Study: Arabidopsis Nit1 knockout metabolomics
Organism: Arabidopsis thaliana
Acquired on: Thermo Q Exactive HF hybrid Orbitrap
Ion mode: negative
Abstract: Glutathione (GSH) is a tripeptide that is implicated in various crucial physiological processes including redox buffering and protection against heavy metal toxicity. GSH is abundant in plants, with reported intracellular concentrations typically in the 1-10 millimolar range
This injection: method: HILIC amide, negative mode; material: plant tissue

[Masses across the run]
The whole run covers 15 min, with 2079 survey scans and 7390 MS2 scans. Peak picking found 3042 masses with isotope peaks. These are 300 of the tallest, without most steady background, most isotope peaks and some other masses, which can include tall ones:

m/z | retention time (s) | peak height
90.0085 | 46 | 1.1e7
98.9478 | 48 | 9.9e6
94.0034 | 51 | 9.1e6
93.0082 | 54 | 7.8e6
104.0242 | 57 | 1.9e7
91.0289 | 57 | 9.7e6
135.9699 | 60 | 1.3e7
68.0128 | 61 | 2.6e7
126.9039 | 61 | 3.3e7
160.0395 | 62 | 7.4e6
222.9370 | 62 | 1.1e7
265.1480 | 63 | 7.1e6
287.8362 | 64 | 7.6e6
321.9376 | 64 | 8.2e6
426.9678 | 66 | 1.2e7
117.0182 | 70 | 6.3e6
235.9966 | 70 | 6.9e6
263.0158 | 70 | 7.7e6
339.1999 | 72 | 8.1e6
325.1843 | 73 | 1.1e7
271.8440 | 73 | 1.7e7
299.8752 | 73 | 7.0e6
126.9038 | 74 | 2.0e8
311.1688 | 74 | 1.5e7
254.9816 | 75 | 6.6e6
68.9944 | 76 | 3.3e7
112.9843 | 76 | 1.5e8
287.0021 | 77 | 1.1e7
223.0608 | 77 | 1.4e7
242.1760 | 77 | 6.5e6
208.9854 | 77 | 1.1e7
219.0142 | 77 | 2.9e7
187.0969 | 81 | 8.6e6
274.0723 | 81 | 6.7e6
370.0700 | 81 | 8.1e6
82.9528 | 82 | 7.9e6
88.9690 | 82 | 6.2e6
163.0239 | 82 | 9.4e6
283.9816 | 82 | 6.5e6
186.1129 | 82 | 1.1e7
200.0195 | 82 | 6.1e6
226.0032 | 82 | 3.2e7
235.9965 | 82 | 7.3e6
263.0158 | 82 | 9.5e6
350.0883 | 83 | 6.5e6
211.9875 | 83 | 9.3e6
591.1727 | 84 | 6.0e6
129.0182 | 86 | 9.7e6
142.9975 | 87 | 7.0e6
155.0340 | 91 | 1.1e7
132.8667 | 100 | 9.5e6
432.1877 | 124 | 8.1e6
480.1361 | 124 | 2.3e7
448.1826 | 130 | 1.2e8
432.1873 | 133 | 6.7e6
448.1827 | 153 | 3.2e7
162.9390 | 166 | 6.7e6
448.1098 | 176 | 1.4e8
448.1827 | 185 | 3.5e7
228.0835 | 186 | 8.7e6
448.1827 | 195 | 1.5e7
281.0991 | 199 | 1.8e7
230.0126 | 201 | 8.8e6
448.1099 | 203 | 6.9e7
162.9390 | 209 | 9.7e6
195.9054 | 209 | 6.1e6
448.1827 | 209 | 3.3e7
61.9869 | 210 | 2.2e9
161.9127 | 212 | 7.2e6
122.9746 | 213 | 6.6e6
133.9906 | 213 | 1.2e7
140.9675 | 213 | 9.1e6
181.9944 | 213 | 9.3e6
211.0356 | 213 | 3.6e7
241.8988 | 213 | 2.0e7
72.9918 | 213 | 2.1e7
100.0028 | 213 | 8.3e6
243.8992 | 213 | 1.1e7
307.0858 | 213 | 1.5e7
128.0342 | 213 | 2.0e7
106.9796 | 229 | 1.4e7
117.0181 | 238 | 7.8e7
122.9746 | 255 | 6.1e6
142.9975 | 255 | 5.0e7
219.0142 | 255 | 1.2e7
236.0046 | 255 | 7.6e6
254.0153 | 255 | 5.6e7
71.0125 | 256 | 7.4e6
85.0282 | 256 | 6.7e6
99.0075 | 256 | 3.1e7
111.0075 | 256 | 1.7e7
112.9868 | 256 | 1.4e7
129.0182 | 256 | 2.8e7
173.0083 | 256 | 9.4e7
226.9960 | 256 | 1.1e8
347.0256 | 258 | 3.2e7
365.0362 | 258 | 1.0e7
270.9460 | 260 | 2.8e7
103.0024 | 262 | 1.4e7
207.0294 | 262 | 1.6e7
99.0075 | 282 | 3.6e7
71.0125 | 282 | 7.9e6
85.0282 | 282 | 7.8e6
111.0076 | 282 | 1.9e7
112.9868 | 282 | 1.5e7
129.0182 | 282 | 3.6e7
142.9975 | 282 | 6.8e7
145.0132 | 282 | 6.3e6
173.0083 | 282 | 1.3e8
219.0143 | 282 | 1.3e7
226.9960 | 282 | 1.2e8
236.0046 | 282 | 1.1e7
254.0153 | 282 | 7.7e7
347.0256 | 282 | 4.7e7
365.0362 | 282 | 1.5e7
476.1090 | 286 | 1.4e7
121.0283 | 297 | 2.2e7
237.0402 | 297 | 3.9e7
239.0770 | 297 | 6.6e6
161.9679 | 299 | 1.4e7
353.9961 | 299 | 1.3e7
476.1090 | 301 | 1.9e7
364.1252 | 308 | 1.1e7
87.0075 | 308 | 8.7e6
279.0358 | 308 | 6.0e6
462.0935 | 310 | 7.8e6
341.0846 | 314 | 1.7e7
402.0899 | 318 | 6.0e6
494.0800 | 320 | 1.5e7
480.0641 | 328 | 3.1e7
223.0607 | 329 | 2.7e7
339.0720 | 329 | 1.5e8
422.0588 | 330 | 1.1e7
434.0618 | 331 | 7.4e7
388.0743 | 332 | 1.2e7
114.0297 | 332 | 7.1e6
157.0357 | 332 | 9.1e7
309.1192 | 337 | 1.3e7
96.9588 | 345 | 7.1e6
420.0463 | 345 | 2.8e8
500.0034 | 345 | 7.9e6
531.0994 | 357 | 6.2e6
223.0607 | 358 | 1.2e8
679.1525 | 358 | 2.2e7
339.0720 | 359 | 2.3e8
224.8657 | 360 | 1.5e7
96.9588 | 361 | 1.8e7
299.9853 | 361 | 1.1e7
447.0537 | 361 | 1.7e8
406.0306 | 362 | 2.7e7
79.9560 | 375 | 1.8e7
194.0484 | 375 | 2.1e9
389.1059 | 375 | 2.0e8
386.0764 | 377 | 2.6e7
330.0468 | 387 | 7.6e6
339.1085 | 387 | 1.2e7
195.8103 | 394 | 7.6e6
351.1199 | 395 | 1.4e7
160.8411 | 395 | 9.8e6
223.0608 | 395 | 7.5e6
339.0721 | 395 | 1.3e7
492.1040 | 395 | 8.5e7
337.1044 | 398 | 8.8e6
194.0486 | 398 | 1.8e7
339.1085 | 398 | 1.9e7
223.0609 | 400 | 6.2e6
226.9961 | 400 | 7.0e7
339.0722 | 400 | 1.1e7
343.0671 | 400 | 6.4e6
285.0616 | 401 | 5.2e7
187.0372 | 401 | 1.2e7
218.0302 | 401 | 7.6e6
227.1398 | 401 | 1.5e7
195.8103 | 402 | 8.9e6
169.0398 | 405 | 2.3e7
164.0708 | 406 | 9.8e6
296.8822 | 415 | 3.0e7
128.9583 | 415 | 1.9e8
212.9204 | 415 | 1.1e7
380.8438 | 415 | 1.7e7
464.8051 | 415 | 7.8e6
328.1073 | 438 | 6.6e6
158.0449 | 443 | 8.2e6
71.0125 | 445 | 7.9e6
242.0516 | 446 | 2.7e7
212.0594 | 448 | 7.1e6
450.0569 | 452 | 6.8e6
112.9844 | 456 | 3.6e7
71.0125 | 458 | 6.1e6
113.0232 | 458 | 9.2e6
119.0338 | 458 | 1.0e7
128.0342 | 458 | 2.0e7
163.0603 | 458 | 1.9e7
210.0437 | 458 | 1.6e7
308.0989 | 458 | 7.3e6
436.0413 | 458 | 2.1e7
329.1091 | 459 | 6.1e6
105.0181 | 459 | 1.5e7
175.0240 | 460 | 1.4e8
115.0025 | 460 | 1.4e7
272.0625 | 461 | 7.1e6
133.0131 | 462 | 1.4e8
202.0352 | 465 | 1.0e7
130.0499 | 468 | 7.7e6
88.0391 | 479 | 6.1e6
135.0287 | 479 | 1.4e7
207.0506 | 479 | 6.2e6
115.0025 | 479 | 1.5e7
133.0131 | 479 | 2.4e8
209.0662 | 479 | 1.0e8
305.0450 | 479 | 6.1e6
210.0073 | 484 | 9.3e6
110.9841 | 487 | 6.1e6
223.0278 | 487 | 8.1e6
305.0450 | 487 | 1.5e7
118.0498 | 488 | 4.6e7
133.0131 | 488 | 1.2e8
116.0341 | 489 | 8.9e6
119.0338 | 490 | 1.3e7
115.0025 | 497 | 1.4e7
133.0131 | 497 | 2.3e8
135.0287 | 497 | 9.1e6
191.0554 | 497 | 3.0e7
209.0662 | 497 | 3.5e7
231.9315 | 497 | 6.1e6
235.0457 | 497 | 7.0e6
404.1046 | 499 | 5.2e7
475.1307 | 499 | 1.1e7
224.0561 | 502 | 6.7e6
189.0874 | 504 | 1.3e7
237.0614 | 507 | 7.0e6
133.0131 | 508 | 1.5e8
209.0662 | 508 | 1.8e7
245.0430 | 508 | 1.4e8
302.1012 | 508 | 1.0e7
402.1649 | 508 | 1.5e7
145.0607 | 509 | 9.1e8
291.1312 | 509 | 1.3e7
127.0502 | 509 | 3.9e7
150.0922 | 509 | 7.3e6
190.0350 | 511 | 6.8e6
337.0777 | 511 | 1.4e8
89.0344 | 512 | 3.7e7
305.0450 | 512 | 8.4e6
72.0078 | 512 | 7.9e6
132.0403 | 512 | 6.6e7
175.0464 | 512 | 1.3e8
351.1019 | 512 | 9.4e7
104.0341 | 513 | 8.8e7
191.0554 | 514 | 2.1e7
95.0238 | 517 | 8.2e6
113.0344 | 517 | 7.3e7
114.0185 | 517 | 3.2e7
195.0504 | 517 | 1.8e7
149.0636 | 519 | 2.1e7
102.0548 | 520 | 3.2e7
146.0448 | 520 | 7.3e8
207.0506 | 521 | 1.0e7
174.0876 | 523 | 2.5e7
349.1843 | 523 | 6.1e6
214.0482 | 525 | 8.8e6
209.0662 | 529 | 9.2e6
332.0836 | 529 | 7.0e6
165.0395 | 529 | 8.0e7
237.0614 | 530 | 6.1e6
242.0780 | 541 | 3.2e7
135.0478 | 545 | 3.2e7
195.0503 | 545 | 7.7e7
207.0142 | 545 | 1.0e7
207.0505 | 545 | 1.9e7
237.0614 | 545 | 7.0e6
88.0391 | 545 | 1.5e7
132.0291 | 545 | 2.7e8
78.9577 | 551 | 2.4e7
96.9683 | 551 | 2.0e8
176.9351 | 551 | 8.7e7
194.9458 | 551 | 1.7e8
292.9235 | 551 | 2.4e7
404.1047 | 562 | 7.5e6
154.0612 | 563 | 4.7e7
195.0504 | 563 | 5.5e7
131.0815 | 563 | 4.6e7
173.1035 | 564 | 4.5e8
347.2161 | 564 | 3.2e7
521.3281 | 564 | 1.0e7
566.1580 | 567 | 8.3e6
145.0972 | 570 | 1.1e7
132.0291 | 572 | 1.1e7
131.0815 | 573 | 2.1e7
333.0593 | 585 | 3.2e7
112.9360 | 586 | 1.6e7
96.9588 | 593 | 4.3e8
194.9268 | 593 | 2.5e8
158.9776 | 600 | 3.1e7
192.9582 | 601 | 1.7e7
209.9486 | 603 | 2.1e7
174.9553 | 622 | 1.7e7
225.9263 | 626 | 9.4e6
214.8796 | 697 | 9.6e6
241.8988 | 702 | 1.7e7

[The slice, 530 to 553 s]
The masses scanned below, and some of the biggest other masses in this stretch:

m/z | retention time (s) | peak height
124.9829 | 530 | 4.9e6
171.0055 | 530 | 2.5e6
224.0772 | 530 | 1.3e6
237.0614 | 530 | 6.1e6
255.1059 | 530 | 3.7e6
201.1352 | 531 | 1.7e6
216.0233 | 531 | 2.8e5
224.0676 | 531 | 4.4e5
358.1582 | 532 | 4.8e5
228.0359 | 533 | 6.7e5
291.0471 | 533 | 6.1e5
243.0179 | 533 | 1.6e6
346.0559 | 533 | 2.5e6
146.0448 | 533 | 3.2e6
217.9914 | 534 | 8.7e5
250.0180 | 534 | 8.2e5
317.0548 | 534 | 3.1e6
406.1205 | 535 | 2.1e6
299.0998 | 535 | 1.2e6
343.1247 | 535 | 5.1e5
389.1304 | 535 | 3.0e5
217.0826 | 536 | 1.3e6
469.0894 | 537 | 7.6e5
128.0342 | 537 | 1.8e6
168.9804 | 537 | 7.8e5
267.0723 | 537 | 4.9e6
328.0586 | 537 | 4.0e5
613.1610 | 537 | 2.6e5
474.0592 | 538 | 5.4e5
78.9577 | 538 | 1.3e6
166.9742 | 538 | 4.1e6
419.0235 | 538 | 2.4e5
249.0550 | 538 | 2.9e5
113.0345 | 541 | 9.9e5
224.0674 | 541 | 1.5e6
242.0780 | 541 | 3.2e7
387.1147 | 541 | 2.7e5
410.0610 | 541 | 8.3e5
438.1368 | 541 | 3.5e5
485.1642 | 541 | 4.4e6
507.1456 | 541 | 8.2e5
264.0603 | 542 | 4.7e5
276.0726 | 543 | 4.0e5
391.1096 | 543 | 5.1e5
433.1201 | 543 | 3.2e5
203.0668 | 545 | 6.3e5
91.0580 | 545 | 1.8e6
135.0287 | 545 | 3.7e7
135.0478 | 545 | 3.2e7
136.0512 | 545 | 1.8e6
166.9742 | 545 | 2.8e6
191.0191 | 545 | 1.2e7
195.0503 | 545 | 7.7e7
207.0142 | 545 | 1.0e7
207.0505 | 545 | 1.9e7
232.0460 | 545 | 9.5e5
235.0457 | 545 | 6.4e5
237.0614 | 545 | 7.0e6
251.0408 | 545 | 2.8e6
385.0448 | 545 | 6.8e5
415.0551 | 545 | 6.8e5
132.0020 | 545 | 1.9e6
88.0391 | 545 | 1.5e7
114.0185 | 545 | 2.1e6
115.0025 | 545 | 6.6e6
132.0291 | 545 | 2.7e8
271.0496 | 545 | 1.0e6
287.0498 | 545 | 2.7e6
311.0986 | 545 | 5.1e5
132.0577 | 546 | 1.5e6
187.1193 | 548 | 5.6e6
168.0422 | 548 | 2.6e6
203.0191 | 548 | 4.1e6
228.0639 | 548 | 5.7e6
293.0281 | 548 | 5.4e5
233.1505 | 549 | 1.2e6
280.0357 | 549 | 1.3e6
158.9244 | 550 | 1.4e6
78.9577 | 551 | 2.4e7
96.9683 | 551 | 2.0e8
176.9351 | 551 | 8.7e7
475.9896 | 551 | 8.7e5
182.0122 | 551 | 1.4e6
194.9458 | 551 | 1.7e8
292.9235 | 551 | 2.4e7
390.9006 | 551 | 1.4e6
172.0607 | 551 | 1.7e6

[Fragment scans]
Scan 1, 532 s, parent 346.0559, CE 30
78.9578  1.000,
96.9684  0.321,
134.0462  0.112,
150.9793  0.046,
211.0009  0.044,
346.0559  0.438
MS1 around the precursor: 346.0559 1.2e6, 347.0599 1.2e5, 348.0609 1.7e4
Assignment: [M-H]- of adenosine 5'-monophosphate (C10H14N5O7P); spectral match. n1(C2OC(COP(=O)(O)O)C(O)C2O)cnc2c(N)ncnc21 The spectrum does not separate it from 3'-AMP (Nc1ncnc2c1ncn2C1OC(CO)C(OP(=O)(O)O)C1O).
Peaks:
78.9578 O3P-
96.9684 H2O4P-
346.0559 C10H13N5O7P- precursor

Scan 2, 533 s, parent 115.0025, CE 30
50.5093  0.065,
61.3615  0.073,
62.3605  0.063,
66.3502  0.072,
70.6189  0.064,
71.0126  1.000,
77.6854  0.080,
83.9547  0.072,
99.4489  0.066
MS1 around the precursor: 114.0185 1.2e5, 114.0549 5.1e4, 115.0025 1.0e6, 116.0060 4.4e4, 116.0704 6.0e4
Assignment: Likely formula C4H4O4 ([M-H]-, ion C4H3O4-). This scan alone may not settle the call.
Peaks:
71.0126 C3H3O2-
Chance of each structure for C4H4O4 [M-H]-:
Fumaric acid, O=C(O)C=CC(=O)O, p=0.29
3-hydroxy-4-oxobut-2-enoic acid, O=CC(O)=CC(=O)O, p=0.03
none of these, p=0.68

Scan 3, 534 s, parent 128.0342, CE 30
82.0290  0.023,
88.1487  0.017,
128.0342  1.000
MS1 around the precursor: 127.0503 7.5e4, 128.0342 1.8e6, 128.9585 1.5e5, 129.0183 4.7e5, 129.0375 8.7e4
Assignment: The ion is C5H6NO3-. This scan alone may not settle the call.
Peaks:
82.0290 C4H4NO-
128.0342 C5H6NO3- precursor

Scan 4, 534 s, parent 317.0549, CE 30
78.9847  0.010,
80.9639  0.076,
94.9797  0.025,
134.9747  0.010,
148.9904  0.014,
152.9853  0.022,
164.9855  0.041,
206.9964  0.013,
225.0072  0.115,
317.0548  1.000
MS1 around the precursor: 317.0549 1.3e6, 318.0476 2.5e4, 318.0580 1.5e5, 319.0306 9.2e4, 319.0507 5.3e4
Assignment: Likely formula C9H18O10S ([M-H]-, ion C9H17O10S-).
Peaks:
78.9847 CH3O2S-
80.9639 HO3S-
94.9797 CH3O3S-
134.9747 C3H3O4S-
148.9904 C4H5O4S-
152.9853 C3H5O5S-
164.9855 C4H5O5S-
206.9964 C6H7O6S-
225.0072 C6H9O7S-
317.0548 C9H17O10S- precursor
Chance of each structure for C9H18O10S [M-H]-:
O=S(=O)(O)CC1OC(OCC(O)CO)C(O)C(O)C1O, p=0.44
O=S(=O)(O)CC1OC(OC(CO)CO)C(O)C(O)C1O, p=0.19
none of these, p=0.37

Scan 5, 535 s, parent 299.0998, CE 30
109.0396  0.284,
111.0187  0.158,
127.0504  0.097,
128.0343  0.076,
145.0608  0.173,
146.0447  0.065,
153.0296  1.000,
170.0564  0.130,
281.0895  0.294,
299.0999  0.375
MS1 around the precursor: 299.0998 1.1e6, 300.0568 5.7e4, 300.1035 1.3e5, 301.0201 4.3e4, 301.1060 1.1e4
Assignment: Likely formula C11H16N4O6 ([M-H]-, ion C11H15N4O6-).
Peaks:
109.0396 C5H5N2O-
111.0187 C4H3N2O2-
127.0504 C5H7N2O2-
128.0343 C5H6NO3-
145.0608 C5H9N2O3-
146.0447 C5H8NO4-
153.0296 C6H5N2O3-
170.0564 C6H8N3O3-
299.0999 C11H15N4O6- precursor

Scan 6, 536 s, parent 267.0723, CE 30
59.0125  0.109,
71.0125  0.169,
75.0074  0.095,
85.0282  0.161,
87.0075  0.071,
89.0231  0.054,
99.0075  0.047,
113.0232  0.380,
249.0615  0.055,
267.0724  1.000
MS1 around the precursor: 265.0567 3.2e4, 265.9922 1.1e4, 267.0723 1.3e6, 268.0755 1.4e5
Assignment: The ion is C9H15O9-.
Peaks:
59.0125 C2H3O2-
71.0125 C3H3O2-
75.0074 C2H3O3-
85.0282 C4H5O2-
87.0075 C3H3O3-
89.0231 C3H5O3-
99.0075 C4H3O3-
113.0232 C5H5O3-
249.0615 C9H13O8-
267.0724 C9H15O9- precursor

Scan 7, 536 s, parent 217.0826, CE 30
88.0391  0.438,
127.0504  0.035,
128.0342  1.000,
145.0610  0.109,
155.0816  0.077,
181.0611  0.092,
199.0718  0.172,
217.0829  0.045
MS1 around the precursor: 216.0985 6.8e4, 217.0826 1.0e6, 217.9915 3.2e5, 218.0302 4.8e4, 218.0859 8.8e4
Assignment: The ion is C8H13N2O5-.
Peaks:
88.0391 C3H6NO2-
128.0342 C5H6NO3-
145.0610 C5H9N2O3-
155.0816 C7H11N2O2-
181.0611 C8H9N2O3-
199.0718 C8H11N2O4-
217.0829 C8H13N2O5- precursor

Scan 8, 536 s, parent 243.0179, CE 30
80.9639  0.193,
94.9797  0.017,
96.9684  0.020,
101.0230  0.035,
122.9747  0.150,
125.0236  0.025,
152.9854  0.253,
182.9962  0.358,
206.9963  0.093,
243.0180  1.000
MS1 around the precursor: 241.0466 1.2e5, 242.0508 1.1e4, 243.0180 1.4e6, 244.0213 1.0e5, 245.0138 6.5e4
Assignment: The ion is C6H11O8S-. Class: Organooxygen compounds.
Peaks:
80.9639 HO3S-
94.9797 CH3O3S-
101.0230 C4H5O3-
122.9747 C2H3O4S-
125.0236 C6H5O3-
152.9854 C3H5O5S-
182.9962 C4H7O6S-
206.9963 C6H7O6S-
243.0180 C6H11O8S- precursor

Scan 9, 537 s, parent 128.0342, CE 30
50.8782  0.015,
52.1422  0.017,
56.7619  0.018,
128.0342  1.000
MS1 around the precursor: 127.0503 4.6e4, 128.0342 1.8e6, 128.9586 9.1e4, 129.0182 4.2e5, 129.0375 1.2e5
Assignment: The ion is C5H6NO3-. This scan alone may not settle the call.

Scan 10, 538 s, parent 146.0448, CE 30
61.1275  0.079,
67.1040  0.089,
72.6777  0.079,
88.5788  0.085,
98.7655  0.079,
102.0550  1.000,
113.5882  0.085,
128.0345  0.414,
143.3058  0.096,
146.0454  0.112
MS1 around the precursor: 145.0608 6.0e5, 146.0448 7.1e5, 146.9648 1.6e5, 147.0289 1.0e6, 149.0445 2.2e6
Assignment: The ion is C5H8NO4-.
Peaks:
102.0550 C4H8NO2-
128.0345 C5H6NO3-
146.0454 C5H8NO4- precursor

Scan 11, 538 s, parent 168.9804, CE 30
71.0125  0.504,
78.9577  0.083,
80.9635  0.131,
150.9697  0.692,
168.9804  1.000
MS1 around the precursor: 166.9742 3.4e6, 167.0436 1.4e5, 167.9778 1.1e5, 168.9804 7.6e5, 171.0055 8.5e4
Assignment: Likely 3-sulfolactic acid, O=C(O)C(O)CS(=O)(=O)O (C3H6O6S, [M-H]-).
Peaks:
71.0125 C3H3O2-
80.9635 HO3S-
150.9697 C3H3O5S-
168.9804 C3H5O6S- precursor
Chance of each structure for C3H6O6S [M-H]-:
3-sulfolactic acid, O=C(O)C(O)CS(=O)(=O)O, p=0.77
none of these, p=0.23

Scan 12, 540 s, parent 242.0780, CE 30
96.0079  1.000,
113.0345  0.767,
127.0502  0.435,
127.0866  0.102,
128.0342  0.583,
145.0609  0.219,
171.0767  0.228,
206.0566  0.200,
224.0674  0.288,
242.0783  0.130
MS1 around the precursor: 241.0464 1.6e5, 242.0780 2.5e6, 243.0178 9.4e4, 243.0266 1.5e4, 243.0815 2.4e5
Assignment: Likely gamma-Glutamyl-beta-cyanoalanine, N#CCC(NC(=O)CCC(N)C(=O)O)C(=O)O (C9H13N3O5, [M-H]-).
Peaks:
96.0079 C4H2NO2-
113.0345 C4H5N2O2- (*NC(CC#N)C(=O)O)
127.0502 C5H7N2O2-
127.0866 C6H11N2O-
128.0342 C5H6NO3- (*C(=O)CCC(N)C(=O)O)
145.0609 C5H9N2O3-
171.0767 C7H11N2O3-
206.0566 C9H8N3O3-
224.0674 C9H10N3O4-
242.0783 C9H12N3O5- precursor
Chance of each structure for C9H13N3O5 [M-H]-:
gamma-Glutamyl-beta-cyanoalanine, N#CCC(NC(=O)CCC(N)C(=O)O)C(=O)O, p=0.81
none of these, p=0.19

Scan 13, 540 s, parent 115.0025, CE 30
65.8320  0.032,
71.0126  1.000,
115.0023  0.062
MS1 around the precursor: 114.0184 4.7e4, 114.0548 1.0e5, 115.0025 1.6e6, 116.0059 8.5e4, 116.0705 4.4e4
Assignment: Likely formula C4H4O4 ([M-H]-, ion C4H3O4-). This scan alone may not settle the call.
Peaks:
71.0126 C3H3O2-
115.0023 C4H3O4- precursor
Chance of each structure for C4H4O4 [M-H]-:
Fumaric acid, O=C(O)C=CC(=O)O, p=0.33
3-hydroxy-4-oxobut-2-enoic acid, O=CC(O)=CC(=O)O, p=0.03
2-methyl-3-oxooxirane-2-carboxylic acid, CC1(C(=O)O)OC1=O, p=0.03
none of these, p=0.61

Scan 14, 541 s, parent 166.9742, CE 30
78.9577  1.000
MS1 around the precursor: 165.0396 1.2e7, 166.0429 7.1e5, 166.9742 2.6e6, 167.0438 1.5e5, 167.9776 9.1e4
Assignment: Likely formula C3H5O6P ([M-H]-, ion C3H4O6P-). This scan alone may not settle the call.
Peaks:
78.9577 O3P-
Chance of each structure for C3H5O6P [M-H]-:
Phosphoenolpyruvate, C=C(OP(=O)(O)O)C(=O)O, p=0.14
Phosphonopyruvate, O=C(O)C(=O)CP(=O)(O)O, p=0.03
phosphono 2-hydroxyprop-2-enoate, C=C(O)C(=O)OP(=O)(O)O, p=0.03
3-phosphonooxyprop-2-enoic acid, O=C(O)C=COP(=O)(O)O, p=0.03
none of these, p=0.77

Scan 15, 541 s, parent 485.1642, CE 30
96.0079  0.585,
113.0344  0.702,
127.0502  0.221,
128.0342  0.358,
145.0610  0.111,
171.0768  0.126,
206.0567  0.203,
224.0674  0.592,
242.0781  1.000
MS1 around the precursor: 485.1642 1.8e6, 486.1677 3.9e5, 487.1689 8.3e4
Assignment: Elutes with scan 12, and the two masses fit one molecule, C9H13N3O5, as [M-H]- there and [2M-H]- here. That would make the ion C18H25N6O10-.
Peaks:
96.0079 C4H2NO2-
113.0344 C4H5N2O2-
127.0502 C5H7N2O2-
128.0342 C5H6NO3-
145.0610 C5H9N2O3-
171.0768 C7H11N2O3-

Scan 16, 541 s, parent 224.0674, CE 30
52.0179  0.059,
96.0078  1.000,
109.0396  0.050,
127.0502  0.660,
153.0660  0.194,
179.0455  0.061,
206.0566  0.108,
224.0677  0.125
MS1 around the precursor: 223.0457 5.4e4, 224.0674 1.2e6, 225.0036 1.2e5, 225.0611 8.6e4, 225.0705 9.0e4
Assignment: Comes out with scan 12, and the two masses fit one molecule, C9H13N3O5, as [M-H]- there and [M-H-H2O]- here. The ion is then C9H10N3O4-.
Peaks:
52.0179 C3H2N-
96.0078 C4H2NO2-
109.0396 C5H5N2O-
127.0502 C5H7N2O2-
153.0660 C7H9N2O2-
179.0455 C8H7N2O3-
206.0566 C9H8N3O3-
224.0677 C9H10N3O4- precursor

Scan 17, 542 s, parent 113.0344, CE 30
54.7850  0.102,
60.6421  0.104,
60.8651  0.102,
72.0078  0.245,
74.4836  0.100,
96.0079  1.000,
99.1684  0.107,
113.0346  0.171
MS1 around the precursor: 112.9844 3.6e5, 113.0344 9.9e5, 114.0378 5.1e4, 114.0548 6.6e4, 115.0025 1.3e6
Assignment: Appears at about the same time as scan 12, whose fragments include this mass, so it may be a piece formed before the scan. From this scan alone: Likely formula C4H6N2O2 ([M-H]-, ion C4H5N2O2-).
Peaks:
72.0078 C2H2NO2-
96.0079 C4H2NO2-
113.0346 C4H5N2O2- precursor
Chance of each structure for C4H6N2O2 [M-H]-:
3-Cyanoalanine, N#CCC(N)C(=O)O, p=0.14
muscimol, NCc1cc(=O)[nH]o1, p=0.09
3-amino-5-hydroxy-3,4-dihydropyrrol-2-one, NC1CC(O)=NC1=O, p=0.07
2,5-Diketopiperazine, OC1=NCC(O)=NC1, p=0.06
N#CCC(O)C(N)=O (in silico), p=0.03
none of these, p=0.61

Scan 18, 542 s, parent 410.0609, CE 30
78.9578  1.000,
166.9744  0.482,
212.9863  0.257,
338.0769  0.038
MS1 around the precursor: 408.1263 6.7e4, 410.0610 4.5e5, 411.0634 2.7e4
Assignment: Reads as inorganic or metal-containing ion.

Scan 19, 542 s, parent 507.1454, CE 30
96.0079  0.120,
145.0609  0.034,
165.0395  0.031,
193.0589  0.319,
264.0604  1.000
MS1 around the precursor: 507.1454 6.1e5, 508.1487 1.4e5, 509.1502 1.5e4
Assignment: Appears at about the same time as scan 12, and together they fit one molecule, C9H13N3O5, as [M-H]- there and [2M+Na-2H]- here. That would make the ion C18H24N6NaO10-.
Peaks:
96.0079 C4H2NO2-

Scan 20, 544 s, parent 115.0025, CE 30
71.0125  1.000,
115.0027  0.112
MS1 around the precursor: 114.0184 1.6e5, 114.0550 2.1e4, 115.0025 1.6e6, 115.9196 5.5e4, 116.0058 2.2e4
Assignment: Likely formula C4H4O4 ([M-H]-, ion C4H3O4-). This scan alone may not settle the call.
Peaks:
71.0125 C3H3O2-
115.0027 C4H3O4- precursor
Chance of each structure for C4H4O4 [M-H]-:
Fumaric acid, O=C(O)C=CC(=O)O, p=0.33
3-hydroxy-4-oxobut-2-enoic acid, O=CC(O)=CC(=O)O, p=0.03
none of these, p=0.64

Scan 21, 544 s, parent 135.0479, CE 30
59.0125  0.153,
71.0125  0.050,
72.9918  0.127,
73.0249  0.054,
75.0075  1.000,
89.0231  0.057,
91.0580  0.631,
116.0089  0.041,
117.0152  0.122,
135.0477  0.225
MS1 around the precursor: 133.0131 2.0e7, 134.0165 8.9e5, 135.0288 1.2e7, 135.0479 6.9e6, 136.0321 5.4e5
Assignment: Mass differences fit CO2 to 91.0580. Small ions: 59.0125 C2H3O2-. The spectrum may be mixed.

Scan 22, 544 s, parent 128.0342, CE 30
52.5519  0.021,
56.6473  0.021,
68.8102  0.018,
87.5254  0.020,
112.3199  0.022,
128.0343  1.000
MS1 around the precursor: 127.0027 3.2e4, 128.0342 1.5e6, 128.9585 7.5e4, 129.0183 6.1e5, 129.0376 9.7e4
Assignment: Ion formula probably C5H6NO3-. This scan alone may not settle the call.

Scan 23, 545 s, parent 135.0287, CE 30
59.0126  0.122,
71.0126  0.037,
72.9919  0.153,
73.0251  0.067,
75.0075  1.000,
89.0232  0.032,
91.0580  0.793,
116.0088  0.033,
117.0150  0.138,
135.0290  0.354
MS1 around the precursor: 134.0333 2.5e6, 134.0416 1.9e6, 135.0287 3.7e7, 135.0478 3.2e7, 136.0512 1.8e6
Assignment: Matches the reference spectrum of Threonic acid. Formula C4H8O5, ion [M-H]-, structure O=C(O)C(O)C(O)CO.
Peaks:
59.0126 C2H3O2- acetate or sugar cross-ring ion
71.0126 C3H3O2-
72.9919 C2HO3-
75.0075 C2H3O3-
89.0232 C3H5O3-
135.0290 C4H7O5- precursor

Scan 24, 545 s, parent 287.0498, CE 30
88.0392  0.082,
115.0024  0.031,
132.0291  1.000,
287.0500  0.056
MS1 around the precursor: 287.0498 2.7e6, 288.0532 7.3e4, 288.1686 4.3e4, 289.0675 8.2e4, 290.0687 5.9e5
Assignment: Small ions: 88.0392 C3H6NO2-. Tentative formulas, best first: C10H11N2O8- 0.33.

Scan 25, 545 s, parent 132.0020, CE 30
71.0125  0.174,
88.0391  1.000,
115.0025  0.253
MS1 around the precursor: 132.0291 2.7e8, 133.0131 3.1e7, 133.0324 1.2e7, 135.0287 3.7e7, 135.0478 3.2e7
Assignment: Not annotated. The spectrum may be mixed.

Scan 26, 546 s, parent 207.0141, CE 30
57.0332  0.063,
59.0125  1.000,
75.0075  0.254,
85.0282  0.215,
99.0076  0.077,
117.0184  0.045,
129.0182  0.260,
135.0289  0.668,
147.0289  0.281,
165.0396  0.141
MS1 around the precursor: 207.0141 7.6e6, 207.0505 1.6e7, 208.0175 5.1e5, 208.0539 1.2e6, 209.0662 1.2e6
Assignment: Likely formula C6H8O8 ([M-H]-, ion C6H7O8-). The spectrum may be mixed.
Peaks:
57.0332 C3H5O-
59.0125 C2H3O2-
75.0075 C2H3O3-
85.0282 C4H5O2-
99.0076 C4H3O3-
117.0184 C4H5O4-
129.0182 C5H5O4-
135.0289 C4H7O5-
Chance of each structure for C6H8O8 [M-H]-:
3,4-dihydroxy-2-oxalooxybutanoic acid, O=C(O)C(=O)OC(C(=O)O)C(O)CO, p=0.29
none of these, p=0.71

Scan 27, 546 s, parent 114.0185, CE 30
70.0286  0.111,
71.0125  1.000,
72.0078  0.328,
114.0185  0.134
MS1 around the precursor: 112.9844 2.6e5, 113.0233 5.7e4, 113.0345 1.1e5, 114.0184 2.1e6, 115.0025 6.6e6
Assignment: Likely formula C4H5NO3 ([M-H]-, ion C4H4NO3-).
Peaks:
70.0286 C3H4NO-
71.0125 C3H3O2-
72.0078 C2H2NO2-
114.0185 C4H4NO3- precursor
Chance of each structure for C4H5NO3 [M-H]-:
4-oxoazetidine-2-carboxylic acid, O=C1CC(C(=O)O)N1, p=0.45
1H-pyrrole-2,3,5-triol, Oc1cc(O)c(O)[nH]1, p=0.12
none of these, p=0.43

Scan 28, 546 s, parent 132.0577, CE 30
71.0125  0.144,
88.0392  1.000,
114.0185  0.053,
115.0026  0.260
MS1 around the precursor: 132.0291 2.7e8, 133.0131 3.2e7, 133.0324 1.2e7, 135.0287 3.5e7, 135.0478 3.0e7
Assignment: Ion formula probably C7H6N3-. Much of the strong signal is not assigned to this ion. The spectrum may be mixed.

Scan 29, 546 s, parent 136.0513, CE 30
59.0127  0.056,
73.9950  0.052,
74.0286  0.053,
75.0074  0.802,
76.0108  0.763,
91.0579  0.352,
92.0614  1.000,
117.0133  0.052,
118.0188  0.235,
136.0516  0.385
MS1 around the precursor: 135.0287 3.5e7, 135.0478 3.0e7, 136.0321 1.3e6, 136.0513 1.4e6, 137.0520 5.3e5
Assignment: Mass differences fit CO2 to 92.0614. Small ions: 59.0127 C2H3O2-.

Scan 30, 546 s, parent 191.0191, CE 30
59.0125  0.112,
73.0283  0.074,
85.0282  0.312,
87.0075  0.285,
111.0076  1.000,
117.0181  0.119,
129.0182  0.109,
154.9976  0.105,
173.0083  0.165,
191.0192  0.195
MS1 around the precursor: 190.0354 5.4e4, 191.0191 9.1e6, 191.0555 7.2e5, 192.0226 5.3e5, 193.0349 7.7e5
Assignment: [M-H]- of C6H8O7; probably Citric acid, O=C(O)CC(O)(CC(=O)O)C(=O)O or a near isomer.
Peaks:
59.0125 C2H3O2-
73.0283 C3H5O2-
85.0282 C4H5O2-
87.0075 C3H3O3-
111.0076 C5H3O3-
117.0181 C4H5O4-
129.0182 C5H5O4-
173.0083 C6H5O6-
191.0192 C6H7O7- precursor
Chance of each structure for C6H8O7 [M-H]-:
Citric acid, O=C(O)CC(O)(CC(=O)O)C(=O)O, p=0.46
none of these, p=0.54

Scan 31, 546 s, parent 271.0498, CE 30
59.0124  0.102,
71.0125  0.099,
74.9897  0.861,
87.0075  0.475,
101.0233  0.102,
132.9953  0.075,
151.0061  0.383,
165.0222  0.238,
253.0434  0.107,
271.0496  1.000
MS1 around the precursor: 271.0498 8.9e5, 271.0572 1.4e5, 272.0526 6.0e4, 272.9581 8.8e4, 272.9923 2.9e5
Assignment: Small ions: 87.0075 C3H3O3-, 71.0125 C3H3O2-, 59.0124 C2H3O2-. Tentative formulas, best first: C9H11N4O4S- 0.45; C8H15O8S- 0.22.

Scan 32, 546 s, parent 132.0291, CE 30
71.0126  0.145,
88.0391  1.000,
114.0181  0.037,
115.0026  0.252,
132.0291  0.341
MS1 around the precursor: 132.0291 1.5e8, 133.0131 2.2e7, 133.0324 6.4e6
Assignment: Tentatively Aspartic acid, NC(CC(=O)O)C(=O)O (C4H7NO4, [M-H]-). Class: Carboxylic acids and derivatives.
Peaks:
71.0126 C3H3O2-
88.0391 C3H6NO2-
115.0026 C4H3O4-
132.0291 C4H6NO4- precursor
Chance of each structure for C4H7NO4 [M-H]-:
Aspartic acid, NC(CC(=O)O)C(=O)O, p=0.55
none of these, p=0.45

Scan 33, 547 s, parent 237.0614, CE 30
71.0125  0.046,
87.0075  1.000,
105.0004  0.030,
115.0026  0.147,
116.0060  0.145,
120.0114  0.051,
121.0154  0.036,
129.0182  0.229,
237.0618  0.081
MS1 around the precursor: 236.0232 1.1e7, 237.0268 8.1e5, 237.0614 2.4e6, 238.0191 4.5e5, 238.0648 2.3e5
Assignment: The ion is C8H13O8-. This ion alone may not settle the call.
Peaks:
71.0125 C3H3O2-
87.0075 C3H3O3-
115.0026 C4H3O4-
129.0182 C5H5O4-
237.0618 C8H13O8- precursor

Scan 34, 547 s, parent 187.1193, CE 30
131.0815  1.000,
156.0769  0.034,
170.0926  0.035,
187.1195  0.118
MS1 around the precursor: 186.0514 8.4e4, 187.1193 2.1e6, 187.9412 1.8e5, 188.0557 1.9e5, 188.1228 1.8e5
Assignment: Likely Targinine, CNC(=N)NCCCC(N)C(=O)O (C7H16N4O2, [M-H]-).
Peaks:
131.0815 C5H11N2O2- (*NCCCC(N)C(=O)O)
187.1195 C7H15N4O2- precursor
Chance of each structure for C7H16N4O2 [M-H]-:
Targinine, CNC(=N)NCCCC(N)C(=O)O, p=0.86
none of these, p=0.14

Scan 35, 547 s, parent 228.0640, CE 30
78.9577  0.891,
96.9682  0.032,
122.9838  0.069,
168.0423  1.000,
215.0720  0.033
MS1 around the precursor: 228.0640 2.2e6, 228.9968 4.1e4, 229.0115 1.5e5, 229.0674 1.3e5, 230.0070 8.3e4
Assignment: Likely Phosphocholine, C[N+](C)(C)CCOP(=O)([O-])O (C5H14NO4P, [M+HCOO]-).
Peaks:
78.9577 O3P- metaphosphate
122.9838 C2H4O4P-
168.0423 C4H11NO4P- (*[N+](C)(C)CCOP(=O)([O-])O)
Chance of each structure:
Phosphocholine, C[N+](C)(C)CCOP(=O)([O-])O as [M+HCOO]-, p=0.88
Demanyl phosphate, CN(C)CCOP(=O)(O)O as [M+CH3COO]-, p=0.03
none of these, p=0.09

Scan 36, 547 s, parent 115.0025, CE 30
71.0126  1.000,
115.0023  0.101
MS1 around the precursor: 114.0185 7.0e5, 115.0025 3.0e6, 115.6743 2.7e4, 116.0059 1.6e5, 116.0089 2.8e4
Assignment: Likely formula C4H4O4 ([M-H]-, ion C4H3O4-). This scan alone may not settle the call.
Peaks:
71.0126 C3H3O2-
115.0023 C4H3O4- precursor
Chance of each structure for C4H4O4 [M-H]-:
Fumaric acid, O=C(O)C=CC(=O)O, p=0.33
3-hydroxy-4-oxobut-2-enoic acid, O=CC(O)=CC(=O)O, p=0.03
none of these, p=0.64

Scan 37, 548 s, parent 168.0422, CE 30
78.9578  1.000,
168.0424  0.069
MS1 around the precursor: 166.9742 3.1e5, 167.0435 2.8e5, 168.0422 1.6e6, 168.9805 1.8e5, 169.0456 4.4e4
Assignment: Elutes with scan 35, which has this ion among its fragments, so it may be a piece formed before the scan. Going by this scan only: Likely formula C4H12NO4P ([M-H]-, ion C4H11NO4P-). This scan alone may not settle the call.
Peaks:
78.9578 O3P-
168.0424 C4H11NO4P- precursor
Chance of each structure for C4H12NO4P [M-H]-:
Demanyl phosphate, CN(C)CCOP(=O)(O)O, p=0.42
2-(ethylamino)ethyl dihydrogen phosphate, CCNCCOP(=O)(O)O, p=0.08
(2-amino-2-methylpropyl) dihydrogen phosphate, CC(C)(N)COP(=O)(O)O, p=0.03
none of these, p=0.47

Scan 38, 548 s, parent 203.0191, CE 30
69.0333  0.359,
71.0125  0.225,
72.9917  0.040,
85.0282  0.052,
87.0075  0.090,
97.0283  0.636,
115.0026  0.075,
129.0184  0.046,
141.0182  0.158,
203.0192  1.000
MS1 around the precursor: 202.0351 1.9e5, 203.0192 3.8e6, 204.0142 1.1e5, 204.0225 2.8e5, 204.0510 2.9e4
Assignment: The ion is C7H7O7-.
Peaks:
69.0333 C4H5O-
71.0125 C3H3O2-
72.9917 C2HO3-
85.0282 C4H5O2-
87.0075 C3H3O3-
97.0283 C5H5O2-
115.0026 C4H3O4-
129.0184 C5H5O4-
141.0182 C6H5O4-
203.0192 C7H7O7- precursor

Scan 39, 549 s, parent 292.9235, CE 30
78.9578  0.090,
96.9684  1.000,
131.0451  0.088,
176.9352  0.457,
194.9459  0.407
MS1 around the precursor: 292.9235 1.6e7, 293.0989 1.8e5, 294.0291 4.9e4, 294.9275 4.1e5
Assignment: Reads as inorganic or metal-containing ion.

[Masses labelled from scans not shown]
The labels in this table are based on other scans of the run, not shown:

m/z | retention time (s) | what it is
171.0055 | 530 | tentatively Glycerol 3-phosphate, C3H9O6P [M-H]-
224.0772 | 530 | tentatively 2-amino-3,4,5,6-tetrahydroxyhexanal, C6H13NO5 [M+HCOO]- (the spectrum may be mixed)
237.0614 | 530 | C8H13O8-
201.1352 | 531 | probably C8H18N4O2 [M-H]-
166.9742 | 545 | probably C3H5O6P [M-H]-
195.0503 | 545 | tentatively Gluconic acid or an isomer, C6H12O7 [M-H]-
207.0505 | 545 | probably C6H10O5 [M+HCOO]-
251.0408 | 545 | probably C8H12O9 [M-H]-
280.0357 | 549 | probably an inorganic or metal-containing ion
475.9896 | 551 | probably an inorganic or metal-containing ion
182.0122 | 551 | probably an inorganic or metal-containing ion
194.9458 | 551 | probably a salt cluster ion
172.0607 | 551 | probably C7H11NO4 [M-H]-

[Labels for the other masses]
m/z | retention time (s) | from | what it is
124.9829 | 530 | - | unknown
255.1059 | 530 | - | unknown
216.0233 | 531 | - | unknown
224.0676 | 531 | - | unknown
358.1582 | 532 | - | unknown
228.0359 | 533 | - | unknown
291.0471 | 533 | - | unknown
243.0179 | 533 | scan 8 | C6H11O8S-
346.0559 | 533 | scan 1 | putatively adenosine 5'-monophosphate or an isomer, C10H14N5O7P [M-H]-
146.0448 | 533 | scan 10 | C5H8NO4-
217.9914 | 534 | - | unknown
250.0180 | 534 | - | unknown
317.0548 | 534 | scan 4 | probably C9H18O10S [M-H]-
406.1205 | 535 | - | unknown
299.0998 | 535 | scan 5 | probably C11H16N4O6 [M-H]-
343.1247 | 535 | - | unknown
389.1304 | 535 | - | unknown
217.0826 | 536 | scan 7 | C8H13N2O5-
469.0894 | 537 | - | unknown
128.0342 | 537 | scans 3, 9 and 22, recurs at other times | probably C5H6NO3- (perhaps background, or a peak's tail)
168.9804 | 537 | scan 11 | likely 3-sulfolactic acid, C3H6O6S [M-H]-
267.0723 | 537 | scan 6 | C9H15O9-
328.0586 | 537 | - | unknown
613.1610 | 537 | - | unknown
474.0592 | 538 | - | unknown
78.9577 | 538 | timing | probably an in-source fragment of the molecule that gives 166.9742 (C3H5O6P)
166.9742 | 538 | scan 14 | probably C3H5O6P [M-H]-
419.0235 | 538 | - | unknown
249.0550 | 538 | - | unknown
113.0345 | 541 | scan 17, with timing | C4H5N2O2-, probably an in-source fragment of the molecule that gives 242.0780 (likely gamma-Glutamyl-beta-cyanoalanine)
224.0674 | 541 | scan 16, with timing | probably [M-H-H2O]- of the molecule that gives 242.0780 (likely gamma-Glutamyl-beta-cyanoalanine)
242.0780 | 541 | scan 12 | likely gamma-Glutamyl-beta-cyanoalanine, C9H13N3O5 [M-H]-
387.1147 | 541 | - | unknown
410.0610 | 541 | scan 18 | probably an inorganic or metal-containing ion
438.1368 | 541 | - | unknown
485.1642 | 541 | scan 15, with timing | probably [2M-H]- of the molecule that gives 242.0780 (likely gamma-Glutamyl-beta-cyanoalanine)
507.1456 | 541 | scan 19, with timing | probably [2M+Na-2H]- of the molecule that gives 242.0780 (likely gamma-Glutamyl-beta-cyanoalanine)
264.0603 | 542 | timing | probably [M+Na-2H]- of the molecule that gives 242.0780 (likely gamma-Glutamyl-beta-cyanoalanine)
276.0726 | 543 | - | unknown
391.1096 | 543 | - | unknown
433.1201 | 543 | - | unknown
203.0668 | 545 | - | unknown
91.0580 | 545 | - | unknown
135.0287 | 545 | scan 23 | putatively Threonic acid, C4H8O5 [M-H]-
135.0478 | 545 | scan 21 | unknown
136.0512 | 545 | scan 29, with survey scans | probably an isotope peak of 135.0478
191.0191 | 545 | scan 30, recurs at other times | likely Citric acid or an isomer, C6H8O7 [M-H]- (perhaps background, or a peak's tail)
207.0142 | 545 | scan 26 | probably C6H8O8 [M-H]- (the spectrum may be mixed)
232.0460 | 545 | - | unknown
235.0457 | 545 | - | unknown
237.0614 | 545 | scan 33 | probably C8H13O8-
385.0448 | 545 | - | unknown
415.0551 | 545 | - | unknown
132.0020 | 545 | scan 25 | unknown
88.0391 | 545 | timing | probably an in-source fragment of the molecule that gives 132.0291 (tentatively Aspartic acid)
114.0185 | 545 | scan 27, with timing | probably [M-H-H2O]- of the molecule that gives 132.0291 (tentatively Aspartic acid)
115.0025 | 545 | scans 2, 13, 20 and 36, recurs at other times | probably C4H4O4 [M-H]- (perhaps background, or a peak's tail)
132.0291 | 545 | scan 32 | tentatively Aspartic acid, C4H7NO4 [M-H]-
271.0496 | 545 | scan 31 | unknown
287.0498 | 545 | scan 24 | unknown
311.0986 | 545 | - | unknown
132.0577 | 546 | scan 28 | tentatively C7H6N3- (the spectrum may be mixed)
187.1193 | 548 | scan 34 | likely Targinine, C7H16N4O2 [M-H]-
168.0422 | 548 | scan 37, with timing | C4H11NO4P-, probably an in-source fragment of the molecule that gives 228.0639 (likely Phosphocholine)
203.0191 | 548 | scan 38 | C7H7O7-
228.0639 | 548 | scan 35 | likely Phosphocholine, C5H14NO4P [M+HCOO]-
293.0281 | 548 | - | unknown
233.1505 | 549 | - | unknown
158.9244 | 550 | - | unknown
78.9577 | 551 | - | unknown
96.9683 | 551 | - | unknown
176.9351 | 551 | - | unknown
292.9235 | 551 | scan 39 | probably an inorganic or metal-containing ion
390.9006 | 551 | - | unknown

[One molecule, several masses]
- At 538 s, 2 masses probably come from one molecule, C3H5O6P: 166.9742 [M-H]- and 78.9577 fragment.
- At 541 s, 6 masses probably come from one molecule, likely gamma-Glutamyl-beta-cyanoalanine (C9H13N3O5): 242.0780 [M-H]-, 264.0603 [M+Na-2H]-, 224.0674 [M-H-H2O]-, 485.1642 [2M-H]-, 507.1456 [2M+Na-2H]- and 113.0345 fragment.
- At 545 s, 3 masses probably come from one molecule, tentatively Aspartic acid (C4H7NO4): 132.0291 [M-H]-, 114.0185 [M-H-H2O]- and 88.0391 fragment.
- At 548 s, 2 masses probably come from one molecule, likely Phosphocholine (C5H14NO4P): 228.0639 [M+HCOO]- and 168.0422 fragment.